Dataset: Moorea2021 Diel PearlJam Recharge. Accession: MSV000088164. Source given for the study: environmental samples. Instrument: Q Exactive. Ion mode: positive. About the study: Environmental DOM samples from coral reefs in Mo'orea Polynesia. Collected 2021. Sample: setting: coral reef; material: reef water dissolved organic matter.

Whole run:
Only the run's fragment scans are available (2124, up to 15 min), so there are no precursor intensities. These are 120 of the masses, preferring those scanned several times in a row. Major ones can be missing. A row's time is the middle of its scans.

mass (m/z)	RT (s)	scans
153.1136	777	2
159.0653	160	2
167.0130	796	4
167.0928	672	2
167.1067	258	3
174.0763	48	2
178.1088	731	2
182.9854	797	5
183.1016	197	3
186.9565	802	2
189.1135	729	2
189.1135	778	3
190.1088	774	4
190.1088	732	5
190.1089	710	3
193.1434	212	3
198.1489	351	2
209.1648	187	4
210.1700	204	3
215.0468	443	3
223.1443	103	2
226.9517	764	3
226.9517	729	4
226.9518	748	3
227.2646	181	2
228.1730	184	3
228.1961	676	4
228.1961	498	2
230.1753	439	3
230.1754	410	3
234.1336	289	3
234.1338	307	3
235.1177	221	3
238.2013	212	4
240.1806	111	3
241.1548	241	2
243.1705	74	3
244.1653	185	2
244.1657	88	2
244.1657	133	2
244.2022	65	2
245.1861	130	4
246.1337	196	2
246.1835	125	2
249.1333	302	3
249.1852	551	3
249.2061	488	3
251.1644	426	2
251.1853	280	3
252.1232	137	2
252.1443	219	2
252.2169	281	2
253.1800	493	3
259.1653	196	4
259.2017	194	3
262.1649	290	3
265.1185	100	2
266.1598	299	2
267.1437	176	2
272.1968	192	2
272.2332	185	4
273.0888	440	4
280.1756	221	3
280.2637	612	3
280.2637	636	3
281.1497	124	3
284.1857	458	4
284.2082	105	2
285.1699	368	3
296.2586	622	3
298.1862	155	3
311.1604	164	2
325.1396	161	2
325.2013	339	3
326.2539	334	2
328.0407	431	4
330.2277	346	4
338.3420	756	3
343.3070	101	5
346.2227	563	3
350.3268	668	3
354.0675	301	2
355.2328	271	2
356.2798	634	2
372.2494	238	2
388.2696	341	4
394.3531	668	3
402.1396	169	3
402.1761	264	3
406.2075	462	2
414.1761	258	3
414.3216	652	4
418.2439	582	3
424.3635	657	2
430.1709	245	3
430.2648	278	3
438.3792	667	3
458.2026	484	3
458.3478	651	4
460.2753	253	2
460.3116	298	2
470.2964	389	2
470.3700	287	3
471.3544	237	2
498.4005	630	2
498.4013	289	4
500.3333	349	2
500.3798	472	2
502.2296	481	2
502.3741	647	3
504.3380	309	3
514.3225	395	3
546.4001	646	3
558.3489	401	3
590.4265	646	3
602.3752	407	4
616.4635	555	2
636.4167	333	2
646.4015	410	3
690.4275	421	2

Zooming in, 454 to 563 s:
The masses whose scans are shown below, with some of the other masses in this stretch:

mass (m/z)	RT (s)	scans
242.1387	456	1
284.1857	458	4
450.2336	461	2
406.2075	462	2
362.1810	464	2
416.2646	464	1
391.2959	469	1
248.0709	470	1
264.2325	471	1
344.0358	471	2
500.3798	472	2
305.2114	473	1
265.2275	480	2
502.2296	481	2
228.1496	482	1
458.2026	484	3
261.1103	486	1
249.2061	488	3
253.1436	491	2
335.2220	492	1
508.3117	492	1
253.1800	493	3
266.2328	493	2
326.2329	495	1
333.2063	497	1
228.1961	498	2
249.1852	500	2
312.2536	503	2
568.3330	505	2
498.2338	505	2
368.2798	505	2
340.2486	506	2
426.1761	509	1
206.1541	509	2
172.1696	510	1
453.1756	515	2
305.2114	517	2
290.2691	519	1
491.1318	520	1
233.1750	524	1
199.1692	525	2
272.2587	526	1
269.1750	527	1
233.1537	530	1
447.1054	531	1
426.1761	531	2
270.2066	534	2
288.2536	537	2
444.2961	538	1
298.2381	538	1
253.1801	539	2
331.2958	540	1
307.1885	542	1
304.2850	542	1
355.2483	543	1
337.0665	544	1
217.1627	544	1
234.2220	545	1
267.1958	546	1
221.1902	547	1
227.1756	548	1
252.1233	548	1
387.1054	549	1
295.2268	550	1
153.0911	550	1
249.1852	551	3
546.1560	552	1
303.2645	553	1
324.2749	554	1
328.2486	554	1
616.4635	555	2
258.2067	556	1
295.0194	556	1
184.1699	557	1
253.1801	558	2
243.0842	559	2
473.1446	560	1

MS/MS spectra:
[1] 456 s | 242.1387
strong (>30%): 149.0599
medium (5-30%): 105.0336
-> [M+NH4]+ of C12H16O4; best candidate, uncertain: 2-(2-methoxyethoxy)ethyl benzoate, COCCOCCOC(=O)c1ccccc1. Confidence 0.69.
Peaks: 105.0336 C7H5O+ | 149.0599 C9H9O2+
Chance of each structure for C12H16O4 [M+NH4]+: 2-(2-methoxyethoxy)ethyl benzoate, COCCOCCOC(=O)c1ccccc1: 0.69 | other: 0.31

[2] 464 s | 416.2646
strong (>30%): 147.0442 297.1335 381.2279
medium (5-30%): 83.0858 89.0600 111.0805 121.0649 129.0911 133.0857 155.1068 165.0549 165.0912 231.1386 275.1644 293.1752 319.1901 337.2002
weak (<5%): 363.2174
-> Ion C21H38NO7+, likely [M+NH4]+ of C21H34O7; structure open. Confidence 0.97.
Peaks: 83.0858 C6H11+ | 89.0600 C4H9O2+ | 111.0805 C7H11O+ | 121.0649 C8H9O+ | 129.0911 C7H13O2+ | 133.0857 C6H13O3+ | 147.0442 C9H7O2+ | 155.1068 C9H15O2+ | 165.0549 C9H9O3+ | 165.0912 C10H13O2+ | 319.1901 C19H27O4+ | 337.2002 C19H29O5+ | 363.2174 C21H31O5+ (loss of 2 H2O + NH3) | 381.2279 C21H33O6+ (loss of H2O + NH3)

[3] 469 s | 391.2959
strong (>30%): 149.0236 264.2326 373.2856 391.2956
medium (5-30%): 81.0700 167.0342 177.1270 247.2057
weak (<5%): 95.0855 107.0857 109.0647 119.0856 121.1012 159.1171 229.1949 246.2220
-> The ion is C23H39N2O3+. Confidence 0.91.
Peaks: 81.0700 C6H9+ | 109.0647 C7H9O+ | 119.0856 C9H11+ | 149.0236 C8H5O3+ | 159.1171 C12H15+ | 177.1270 C12H17O+ | 247.2057 C17H27O+ (loss of C6H12N2O2) | 264.2326 C17H30NO+ (loss of C6H9NO2) | 373.2856 C23H37N2O2+ (loss of H2O) | 391.2956 C23H39N2O3+ precursor

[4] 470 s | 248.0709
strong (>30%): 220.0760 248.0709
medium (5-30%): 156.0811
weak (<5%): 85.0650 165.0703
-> The ion is C16H10NO2+. Confidence 1.00.
Peaks: 165.0703 C13H9+ (loss of C3HNO2) | 220.0760 C15H10NO+ (loss of CO) | 248.0709 C16H10NO2+ precursor

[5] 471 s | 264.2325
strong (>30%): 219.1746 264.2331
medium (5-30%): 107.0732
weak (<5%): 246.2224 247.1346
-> The ion is C17H30NO+. Confidence 0.99. Likely class: Benzene and substituted derivatives.
Peaks: 219.1746 C15H23O+ (loss of C2H7N) | 264.2331 C17H30NO+ precursor

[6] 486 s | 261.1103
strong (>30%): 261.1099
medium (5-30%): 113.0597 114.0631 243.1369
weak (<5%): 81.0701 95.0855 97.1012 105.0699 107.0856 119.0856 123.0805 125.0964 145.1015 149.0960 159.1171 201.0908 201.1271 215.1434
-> Ion C13H18NaO4+, likely [M+Na]+ of C13H18O4; structure open. This ion alone may not settle the call. Confidence 0.91.
Peaks: 81.0701 C6H9+ (loss of C7H9NaO4) | 95.0855 C7H11+ (loss of C6H7NaO4) | 97.1012 C7H13+ (loss of C6H5NaO4) | 105.0699 C8H9+ (loss of C5H9NaO4) | 107.0856 C8H11+ (loss of C5H7NaO4) | 113.0597 C6H9O2+ (loss of C7H9NaO2) | 119.0856 C9H11+ (loss of C4H7NaO4) | 123.0805 C8H11O+ (loss of C5H7NaO3) | 125.0964 C8H13O+ (loss of C5H5NaO3) | 145.1015 C11H13+ (loss of C2H5NaO4) | 149.0960 C10H13O+ (loss of C3H5NaO3) | 159.1171 C12H15+ (loss of CH3NaO4) | 201.0908 C13H13O2+ | 261.1099 C13H18NaO4+ precursor

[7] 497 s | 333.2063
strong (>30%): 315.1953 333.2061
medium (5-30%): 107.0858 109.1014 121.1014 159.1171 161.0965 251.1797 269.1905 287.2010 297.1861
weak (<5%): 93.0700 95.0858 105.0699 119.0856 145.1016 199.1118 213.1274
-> The ion is C20H29O4+. Confidence 1.00.
Peaks: 93.0700 C7H9+ | 95.0858 C7H11+ | 105.0699 C8H9+ | 107.0858 C8H11+ | 109.1014 C8H13+ | 119.0856 C9H11+ | 121.1014 C9H13+ | 145.1016 C11H13+ (loss of C9H16O4) | 159.1171 C12H15+ (loss of C8H14O4) | 161.0965 C11H13O+ (loss of C9H16O3) | 199.1118 C14H15O+ (loss of C6H14O3) | 213.1274 C15H17O+ (loss of C5H12O3) | 251.1797 C19H23+ | 269.1905 C19H25O+ (loss of CH2O2 + H2O) | 287.2010 C19H27O2+ (loss of CH2O2) | 297.1861 C20H25O2+ (loss of 2 H2O) | 315.1953 C20H27O3+ (loss of H2O) | 333.2061 C20H29O4+ precursor

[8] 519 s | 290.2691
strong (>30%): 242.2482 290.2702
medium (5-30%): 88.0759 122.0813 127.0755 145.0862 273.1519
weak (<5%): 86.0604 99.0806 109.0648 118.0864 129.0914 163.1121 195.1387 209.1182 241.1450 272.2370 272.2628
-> The ion is C16H36NO3+. Confidence 0.97.
Peaks: 86.0604 C4H8NO+ | 88.0759 C4H10NO+ | 99.0806 C6H11O+ | 109.0648 C7H9O+ | 118.0864 C5H12NO2+ (loss of C11H24O) | 122.0813 C4H12NO3+ (loss of C12H24) | 127.0755 C7H11O2+ | 145.0862 C7H13O3+ | 242.2482 C15H32NO+ (loss of CH4O2) | 290.2702 C16H36NO3+ precursor

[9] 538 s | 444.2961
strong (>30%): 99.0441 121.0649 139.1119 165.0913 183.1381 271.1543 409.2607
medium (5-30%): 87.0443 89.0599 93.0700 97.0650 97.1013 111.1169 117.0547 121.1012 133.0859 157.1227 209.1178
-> Ion C23H42NO7+, likely [M+NH4]+ of C23H38O7; structure open. Confidence 0.98.
Peaks: 87.0443 C4H7O2+ | 89.0599 C4H9O2+ | 93.0700 C7H9+ | 97.0650 C6H9O+ | 97.1013 C7H13+ | 99.0441 C5H7O2+ | 111.1169 C8H15+ | 117.0547 C5H9O3+ | 121.0649 C8H9O+ | 121.1012 C9H13+ | 133.0859 C6H13O3+ | 139.1119 C9H15O+ | 157.1227 C9H17O2+ | 165.0913 C10H13O2+ | 183.1381 C11H19O2+ | 209.1178 C12H17O3+ | 271.1543 C14H23O5+ (loss of C9H19NO2)

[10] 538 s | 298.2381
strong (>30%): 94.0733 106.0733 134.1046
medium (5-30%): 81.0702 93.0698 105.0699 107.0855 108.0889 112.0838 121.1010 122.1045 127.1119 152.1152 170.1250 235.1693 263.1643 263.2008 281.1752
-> Tentative composition C17H32NO3+.

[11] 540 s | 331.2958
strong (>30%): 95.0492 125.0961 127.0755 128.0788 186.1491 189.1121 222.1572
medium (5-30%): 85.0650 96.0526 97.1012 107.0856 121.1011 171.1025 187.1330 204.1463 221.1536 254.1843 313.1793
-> Small ions: 127.0755 C7H11O2+, 125.0961 C8H13O+, 121.1011 C9H13+, 107.0856 C8H11+, 97.1012 C7H13+, 95.0492 C6H7O+, 85.0650 C5H9O+. Candidate ion formulas, none certain: C18H39N2O3+, score 0.09. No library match.

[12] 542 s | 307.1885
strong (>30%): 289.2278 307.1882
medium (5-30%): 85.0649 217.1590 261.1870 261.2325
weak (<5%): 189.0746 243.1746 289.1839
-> The ion is C16H28NaO4+. This ion alone may not settle the call. Some main peaks are unassigned, so the spectrum may be mixed.

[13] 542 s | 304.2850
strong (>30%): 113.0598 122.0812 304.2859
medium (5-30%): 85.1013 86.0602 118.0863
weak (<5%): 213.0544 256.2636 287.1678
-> Tentative composition C17H38NO3+. Confidence 0.55.
Peaks: 85.1013 C6H13+ | 86.0602 C4H8NO+ | 113.0598 C6H9O2+ | 118.0863 C5H12NO2+ (loss of C12H26O) | 122.0812 C4H12NO3+ (loss of C13H26) | 304.2859 C17H38NO3+ precursor
Chance of each structure for C17H37NO3 [M+H]+: N,N-bis(2-hydroxyethyl)tridecan-1-amine oxide, CCCCCCCCCCCCC[N+]([O-])(CCO)CCO: 0.44 | other: 0.56

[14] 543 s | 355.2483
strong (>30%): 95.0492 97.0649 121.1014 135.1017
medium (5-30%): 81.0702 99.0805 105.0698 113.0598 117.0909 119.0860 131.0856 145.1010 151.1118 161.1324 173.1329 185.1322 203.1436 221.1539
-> Ion C20H35O5+, likely [M+H]+ of C20H34O5; structure open. Confidence 0.76.
Peaks: 81.0702 C6H9+ | 95.0492 C6H7O+ | 97.0649 C6H9O+ | 99.0805 C6H11O+ | 105.0698 C8H9+ | 113.0598 C6H9O2+ | 117.0909 C6H13O2+ | 119.0860 C9H11+ | 121.1014 C9H13+ | 131.0856 C10H11+ | 135.1017 C6H15O3+ | 145.1010 C11H13+ | 151.1118 C10H15O+ | 161.1324 C12H17+ (loss of C8H18O5) | 173.1329 C13H17+ | 185.1322 C14H17+ | 221.1539 C14H21O2+ (loss of C6H14O3)

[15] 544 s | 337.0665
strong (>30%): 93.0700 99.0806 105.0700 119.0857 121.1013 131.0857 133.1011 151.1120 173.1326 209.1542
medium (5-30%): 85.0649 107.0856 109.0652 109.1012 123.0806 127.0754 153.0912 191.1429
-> Small ions: 133.1011 C10H13+, 131.0857 C10H11+, 127.0754 C7H11O2+, 123.0806 C8H11O+, 121.1013 C9H13+, 119.0857 C9H11+, 109.1012 C8H13+, 109.0652 C7H9O+, 107.0856 C8H11+, 105.0700 C8H9+, 99.0806 C6H11O+, 93.0700 C7H9+, 85.0649 C5H9O+. No confident formula. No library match.

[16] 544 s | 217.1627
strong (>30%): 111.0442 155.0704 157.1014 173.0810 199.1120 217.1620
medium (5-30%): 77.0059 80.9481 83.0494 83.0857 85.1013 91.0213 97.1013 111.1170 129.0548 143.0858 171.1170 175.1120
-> Tentative composition C12H25OS+. The call may need more than this one scan.

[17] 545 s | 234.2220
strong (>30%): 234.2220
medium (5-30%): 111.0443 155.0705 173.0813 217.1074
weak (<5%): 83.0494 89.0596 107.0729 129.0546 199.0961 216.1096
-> No confident formula. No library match.

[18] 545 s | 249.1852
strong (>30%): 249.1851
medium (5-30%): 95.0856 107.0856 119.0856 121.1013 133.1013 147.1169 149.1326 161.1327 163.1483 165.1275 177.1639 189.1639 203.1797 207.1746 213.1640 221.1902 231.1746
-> The ion is C16H25O2+. Confidence 1.00.
Peaks: 95.0856 C7H11+ (loss of C9H14O2) | 107.0856 C8H11+ (loss of C8H14O2) | 119.0856 C9H11+ (loss of C7H14O2) | 121.1013 C9H13+ (loss of C7H12O2) | 133.1013 C10H13+ (loss of C6H12O2) | 147.1169 C11H15+ (loss of C5H10O2) | 149.1326 C11H17+ (loss of C5H8O2) | 161.1327 C12H17+ (loss of C4H8O2) | 163.1483 C12H19+ (loss of C4H6O2) | 165.1275 C11H17O+ (loss of C5H8O) | 177.1639 C13H21+ (loss of C3H4O2) | 189.1639 C14H21+ (loss of C2H4O2) | 203.1797 C15H23+ (loss of CH2O2) | 207.1746 C14H23O+ (loss of C2H2O) | 213.1640 C16H21+ (loss of 2 H2O) | 221.1902 C15H25O+ (loss of CO) | 231.1746 C16H23O+ (loss of H2O) | 249.1851 C16H25O2+ precursor

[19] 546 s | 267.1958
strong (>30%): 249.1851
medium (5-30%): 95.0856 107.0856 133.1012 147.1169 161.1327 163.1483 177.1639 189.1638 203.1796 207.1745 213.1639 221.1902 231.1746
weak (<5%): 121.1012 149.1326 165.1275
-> Ion C16H27O3+, likely [M+H]+ of C16H26O3; structure open. Confidence 0.96.
Peaks: 95.0856 C7H11+ (loss of C9H16O3) | 107.0856 C8H11+ (loss of C8H16O3) | 121.1012 C9H13+ (loss of C7H14O3) | 133.1012 C10H13+ (loss of C6H14O3) | 147.1169 C11H15+ (loss of C5H12O3) | 161.1327 C12H17+ (loss of C4H10O3) | 163.1483 C12H19+ (loss of C4H8O3) | 165.1275 C11H17O+ (loss of C5H10O2) | 177.1639 C13H21+ (loss of C3H6O3) | 189.1638 C14H21+ (loss of C2H6O3) | 203.1796 C15H23+ (loss of CH2O2 + H2O) | 207.1745 C14H23O+ (loss of C2H4O2) | 213.1639 C16H21+ (loss of 3 H2O) | 221.1902 C15H25O+ (loss of CH2O2) | 231.1746 C16H23O+ (loss of 2 H2O) | 249.1851 C16H25O2+ (loss of H2O)

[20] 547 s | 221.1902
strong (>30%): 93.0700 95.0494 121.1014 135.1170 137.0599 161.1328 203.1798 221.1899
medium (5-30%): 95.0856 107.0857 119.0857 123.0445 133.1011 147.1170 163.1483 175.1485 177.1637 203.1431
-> Ion C15H25O+, likely [M+H]+ of C15H24O; structure open. Confidence 0.78.
Peaks: 93.0700 C7H9+ (loss of C8H16O) | 95.0494 C6H7O+ (loss of C9H18) | 95.0856 C7H11+ (loss of C8H14O) | 107.0857 C8H11+ (loss of C7H14O) | 119.0857 C9H11+ (loss of C6H14O) | 121.1014 C9H13+ (loss of C6H12O) | 133.1011 C10H13+ (loss of C5H12O) | 135.1170 C10H15+ (loss of C5H10O) | 147.1170 C11H15+ (loss of C4H10O) | 161.1328 C12H17+ (loss of C3H8O) | 163.1483 C12H19+ (loss of C3H6O) | 175.1485 C13H19+ (loss of C2H6O) | 177.1637 C13H21+ (loss of C2H4O) | 203.1798 C15H23+ (loss of H2O) | 221.1899 C15H25O+ precursor

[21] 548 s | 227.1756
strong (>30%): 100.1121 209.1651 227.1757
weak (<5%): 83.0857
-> The ion is C12H23N2O2+. Confidence 1.00.
Peaks: 83.0857 C6H11+ (loss of C6H12N2O2) | 100.1121 C6H14N+ (loss of C6H9NO2) | 209.1651 C12H21N2O+ (loss of H2O) | 227.1757 C12H23N2O2+ precursor

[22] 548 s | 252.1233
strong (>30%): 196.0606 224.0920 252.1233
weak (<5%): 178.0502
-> Likely CCOC(=O)c1cc(C(=O)OCC)c(C)nc1C (C13H17NO4, [M+H]+). Confidence 0.73.
Peaks: 196.0606 C9H10NO4+ (loss of C4H8) | 224.0920 C11H14NO4+ (loss of C2H4) | 252.1233 C13H18NO4+ precursor
Chance of each structure for C13H17NO4 [M+H]+: CCOC(=O)c1cc(C(=O)OCC)c(C)nc1C: 0.73 | diethyl 2-ethylpyridine-3,5-dicarboxylate, CCOC(=O)c1cnc(CC)c(C(=O)OCC)c1: 0.08 | other: 0.19

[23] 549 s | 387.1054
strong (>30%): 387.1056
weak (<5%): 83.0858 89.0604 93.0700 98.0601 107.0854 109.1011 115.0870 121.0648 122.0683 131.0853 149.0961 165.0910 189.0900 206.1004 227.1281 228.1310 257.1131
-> Tentative composition C18H20NaO8+. This scan alone may not settle the call.

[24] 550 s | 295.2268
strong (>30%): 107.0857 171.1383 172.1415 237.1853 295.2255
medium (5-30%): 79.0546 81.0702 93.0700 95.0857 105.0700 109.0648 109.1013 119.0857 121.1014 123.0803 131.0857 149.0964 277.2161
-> The ion is C18H31O3+. Confidence 1.00.
Peaks: 79.0546 C6H7+ | 81.0702 C6H9+ | 93.0700 C7H9+ | 95.0857 C7H11+ | 105.0700 C8H9+ (loss of C10H22O3) | 107.0857 C8H11+ (loss of C10H20O3) | 109.0648 C7H9O+ (loss of C11H22O2) | 109.1013 C8H13+ (loss of C10H18O3) | 119.0857 C9H11+ (loss of C9H20O3) | 121.1014 C9H13+ (loss of C9H18O3) | 123.0803 C8H11O+ (loss of C10H20O2) | 131.0857 C10H11+ | 149.0964 C10H13O+ (loss of C8H18O2) | 171.1383 C10H19O2+ (loss of C8H12O) | 237.1853 C15H25O2+ (loss of C3H6O) | 277.2161 C18H29O2+ (loss of H2O) | 295.2255 C18H31O3+ precursor

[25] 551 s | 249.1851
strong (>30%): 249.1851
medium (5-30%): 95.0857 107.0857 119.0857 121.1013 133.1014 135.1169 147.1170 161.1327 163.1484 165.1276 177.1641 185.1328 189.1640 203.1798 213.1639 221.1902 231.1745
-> The ion is C16H25O2+. Confidence 1.00.
Peaks: 95.0857 C7H11+ (loss of C9H14O2) | 107.0857 C8H11+ (loss of C8H14O2) | 119.0857 C9H11+ (loss of C7H14O2) | 121.1013 C9H13+ (loss of C7H12O2) | 133.1014 C10H13+ (loss of C6H12O2) | 135.1169 C10H15+ (loss of C6H10O2) | 147.1170 C11H15+ (loss of C5H10O2) | 161.1327 C12H17+ (loss of C4H8O2) | 163.1484 C12H19+ (loss of C4H6O2) | 165.1276 C11H17O+ (loss of C5H8O) | 177.1641 C13H21+ (loss of C3H4O2) | 185.1328 C14H17+ | 189.1640 C14H21+ (loss of C2H4O2) | 203.1798 C15H23+ (loss of CH2O2) | 213.1639 C16H21+ (loss of 2 H2O) | 221.1902 C15H25O+ (loss of CO) | 231.1745 C16H23O+ (loss of H2O) | 249.1851 C16H25O2+ precursor

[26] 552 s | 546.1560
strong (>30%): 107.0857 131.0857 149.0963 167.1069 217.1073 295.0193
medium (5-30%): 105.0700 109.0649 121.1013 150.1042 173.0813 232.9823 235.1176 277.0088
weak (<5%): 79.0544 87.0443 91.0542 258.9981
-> Small ions: 173.0813 C8H13O4+, 149.0963 C10H13O+, 131.0857 C10H11+, 121.1013 C9H13+, 109.0649 C7H9O+, 107.0857 C8H11+, 105.0700 C8H9+. Candidate ion formulas, none certain: C17H34NNaO15P+, score 0.13; C21H28N3O14+, score 0.09. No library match.

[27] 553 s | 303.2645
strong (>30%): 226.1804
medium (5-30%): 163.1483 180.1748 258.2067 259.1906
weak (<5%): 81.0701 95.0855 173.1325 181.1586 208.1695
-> Tentative composition C16H35N2O3+. Confidence 0.60.
Peaks: 81.0701 C6H9+ | 163.1483 C12H19+ | 208.1695 C13H22NO+ | 226.1804 C13H24NO2+ | 258.2067 C14H28NO3+ (loss of C2H7N)

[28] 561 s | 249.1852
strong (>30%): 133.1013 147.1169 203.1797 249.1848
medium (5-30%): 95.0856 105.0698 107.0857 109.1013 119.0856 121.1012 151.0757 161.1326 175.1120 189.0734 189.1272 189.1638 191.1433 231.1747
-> The ion is C16H25O2+. Confidence 1.00.
Peaks: 95.0856 C7H11+ (loss of C9H14O2) | 105.0698 C8H9+ (loss of C8H16O2) | 107.0857 C8H11+ (loss of C8H14O2) | 109.1013 C8H13+ (loss of C8H12O2) | 119.0856 C9H11+ (loss of C7H14O2) | 121.1012 C9H13+ (loss of C7H12O2) | 133.1013 C10H13+ (loss of C6H12O2) | 147.1169 C11H15+ (loss of C5H10O2) | 151.0757 C9H11O2+ (loss of C7H14) | 161.1326 C12H17+ (loss of C4H8O2) | 175.1120 C12H15O+ (loss of C4H10O) | 189.1272 C13H17O+ (loss of C3H8O) | 189.1638 C14H21+ (loss of C2H4O2) | 191.1433 C13H19O+ (loss of C3H6O) | 203.1797 C15H23+ (loss of CH2O2) | 231.1747 C16H23O+ (loss of H2O) | 249.1848 C16H25O2+ precursor

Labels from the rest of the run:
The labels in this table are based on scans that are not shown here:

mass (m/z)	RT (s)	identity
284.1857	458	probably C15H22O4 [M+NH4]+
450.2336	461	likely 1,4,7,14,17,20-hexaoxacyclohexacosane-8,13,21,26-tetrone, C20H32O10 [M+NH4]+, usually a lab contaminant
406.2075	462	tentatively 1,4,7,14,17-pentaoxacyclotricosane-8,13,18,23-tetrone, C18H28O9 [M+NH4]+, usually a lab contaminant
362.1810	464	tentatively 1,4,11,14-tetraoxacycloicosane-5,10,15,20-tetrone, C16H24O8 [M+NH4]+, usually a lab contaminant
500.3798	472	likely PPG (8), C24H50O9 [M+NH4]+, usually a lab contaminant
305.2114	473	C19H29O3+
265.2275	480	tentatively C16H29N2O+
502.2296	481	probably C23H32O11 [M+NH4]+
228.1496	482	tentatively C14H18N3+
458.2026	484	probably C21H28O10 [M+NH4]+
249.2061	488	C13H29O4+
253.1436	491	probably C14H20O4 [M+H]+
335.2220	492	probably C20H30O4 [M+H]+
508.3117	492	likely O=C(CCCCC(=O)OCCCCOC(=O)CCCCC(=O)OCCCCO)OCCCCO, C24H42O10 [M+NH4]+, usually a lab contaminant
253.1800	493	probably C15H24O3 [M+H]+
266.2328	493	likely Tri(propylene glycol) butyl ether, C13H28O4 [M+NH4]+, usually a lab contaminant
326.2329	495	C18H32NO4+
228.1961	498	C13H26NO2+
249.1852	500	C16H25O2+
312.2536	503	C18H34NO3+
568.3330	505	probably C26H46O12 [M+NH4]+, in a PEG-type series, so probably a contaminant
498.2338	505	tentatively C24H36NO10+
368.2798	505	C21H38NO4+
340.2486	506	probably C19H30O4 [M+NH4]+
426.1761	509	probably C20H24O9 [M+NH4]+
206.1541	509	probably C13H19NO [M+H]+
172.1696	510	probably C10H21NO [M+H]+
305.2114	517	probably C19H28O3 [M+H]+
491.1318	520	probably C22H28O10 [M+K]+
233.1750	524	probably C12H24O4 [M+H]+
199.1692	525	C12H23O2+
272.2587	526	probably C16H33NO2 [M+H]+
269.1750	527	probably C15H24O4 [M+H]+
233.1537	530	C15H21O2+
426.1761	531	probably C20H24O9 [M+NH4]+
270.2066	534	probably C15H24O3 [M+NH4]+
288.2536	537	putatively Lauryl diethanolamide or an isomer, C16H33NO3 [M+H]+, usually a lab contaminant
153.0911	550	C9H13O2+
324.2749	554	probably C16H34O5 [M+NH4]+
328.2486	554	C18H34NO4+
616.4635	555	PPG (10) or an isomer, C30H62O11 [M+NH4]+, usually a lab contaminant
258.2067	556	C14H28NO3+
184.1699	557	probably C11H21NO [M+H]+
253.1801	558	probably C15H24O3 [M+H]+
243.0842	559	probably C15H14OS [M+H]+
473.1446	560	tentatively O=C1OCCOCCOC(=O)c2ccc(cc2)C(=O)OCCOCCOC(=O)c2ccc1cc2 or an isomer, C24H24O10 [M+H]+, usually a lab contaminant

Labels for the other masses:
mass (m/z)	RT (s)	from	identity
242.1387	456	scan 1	tentatively 2-(2-methoxyethoxy)ethyl benzoate, C12H16O4 [M+NH4]+, usually a lab contaminant
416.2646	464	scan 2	probably C21H34O7 [M+NH4]+
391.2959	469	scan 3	C23H39N2O3+
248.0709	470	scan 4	C16H10NO2+
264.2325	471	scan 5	C17H30NO+
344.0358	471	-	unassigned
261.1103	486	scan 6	probably C13H18O4 [M+Na]+
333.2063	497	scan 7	C20H29O4+
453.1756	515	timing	probably [M+H]+ of the molecule that gives 491.1318 (C22H28O10)
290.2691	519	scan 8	C16H36NO3+
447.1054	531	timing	probably [M+K]+ of the molecule that gives 426.1761 (C20H24O9)
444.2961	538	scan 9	probably C23H38O7 [M+NH4]+
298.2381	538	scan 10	tentatively C17H32NO3+
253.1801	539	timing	probably [M+H]+ of the molecule that gives 270.2066 (C15H24O3)
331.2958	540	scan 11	unassigned
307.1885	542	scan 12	probably C16H28NaO4+ (the spectrum may be mixed)
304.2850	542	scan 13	tentatively C17H38NO3+
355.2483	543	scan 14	probably C20H34O5 [M+H]+
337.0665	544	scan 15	unassigned
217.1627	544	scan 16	tentatively C12H25OS+
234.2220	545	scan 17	unassigned
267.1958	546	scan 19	probably C16H26O3 [M+H]+
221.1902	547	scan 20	probably C15H24O [M+H]+
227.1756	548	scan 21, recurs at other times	C12H23N2O2+ (perhaps background, or a peak's tail)
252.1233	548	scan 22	likely CCOC(=O)c1cc(C(=O)OCC)c(C)nc1C, C13H17NO4 [M+H]+
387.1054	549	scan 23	tentatively C18H20NaO8+
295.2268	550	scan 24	C18H31O3+
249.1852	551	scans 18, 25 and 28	C16H25O2+
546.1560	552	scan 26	unassigned
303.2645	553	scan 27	tentatively C16H35N2O3+
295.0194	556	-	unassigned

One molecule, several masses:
- At 520 s, 2 masses probably come from one molecule, C22H28O10: 491.1318 [M+K]+ and 453.1756 [M+H]+.
- At 531 s, 2 masses probably come from one molecule, C20H24O9: 426.1761 [M+NH4]+ and 447.1054 [M+K]+.
- At 534 s, 2 masses probably come from one molecule, C15H24O3: 270.2066 [M+NH4]+ and 253.1801 [M+H]+.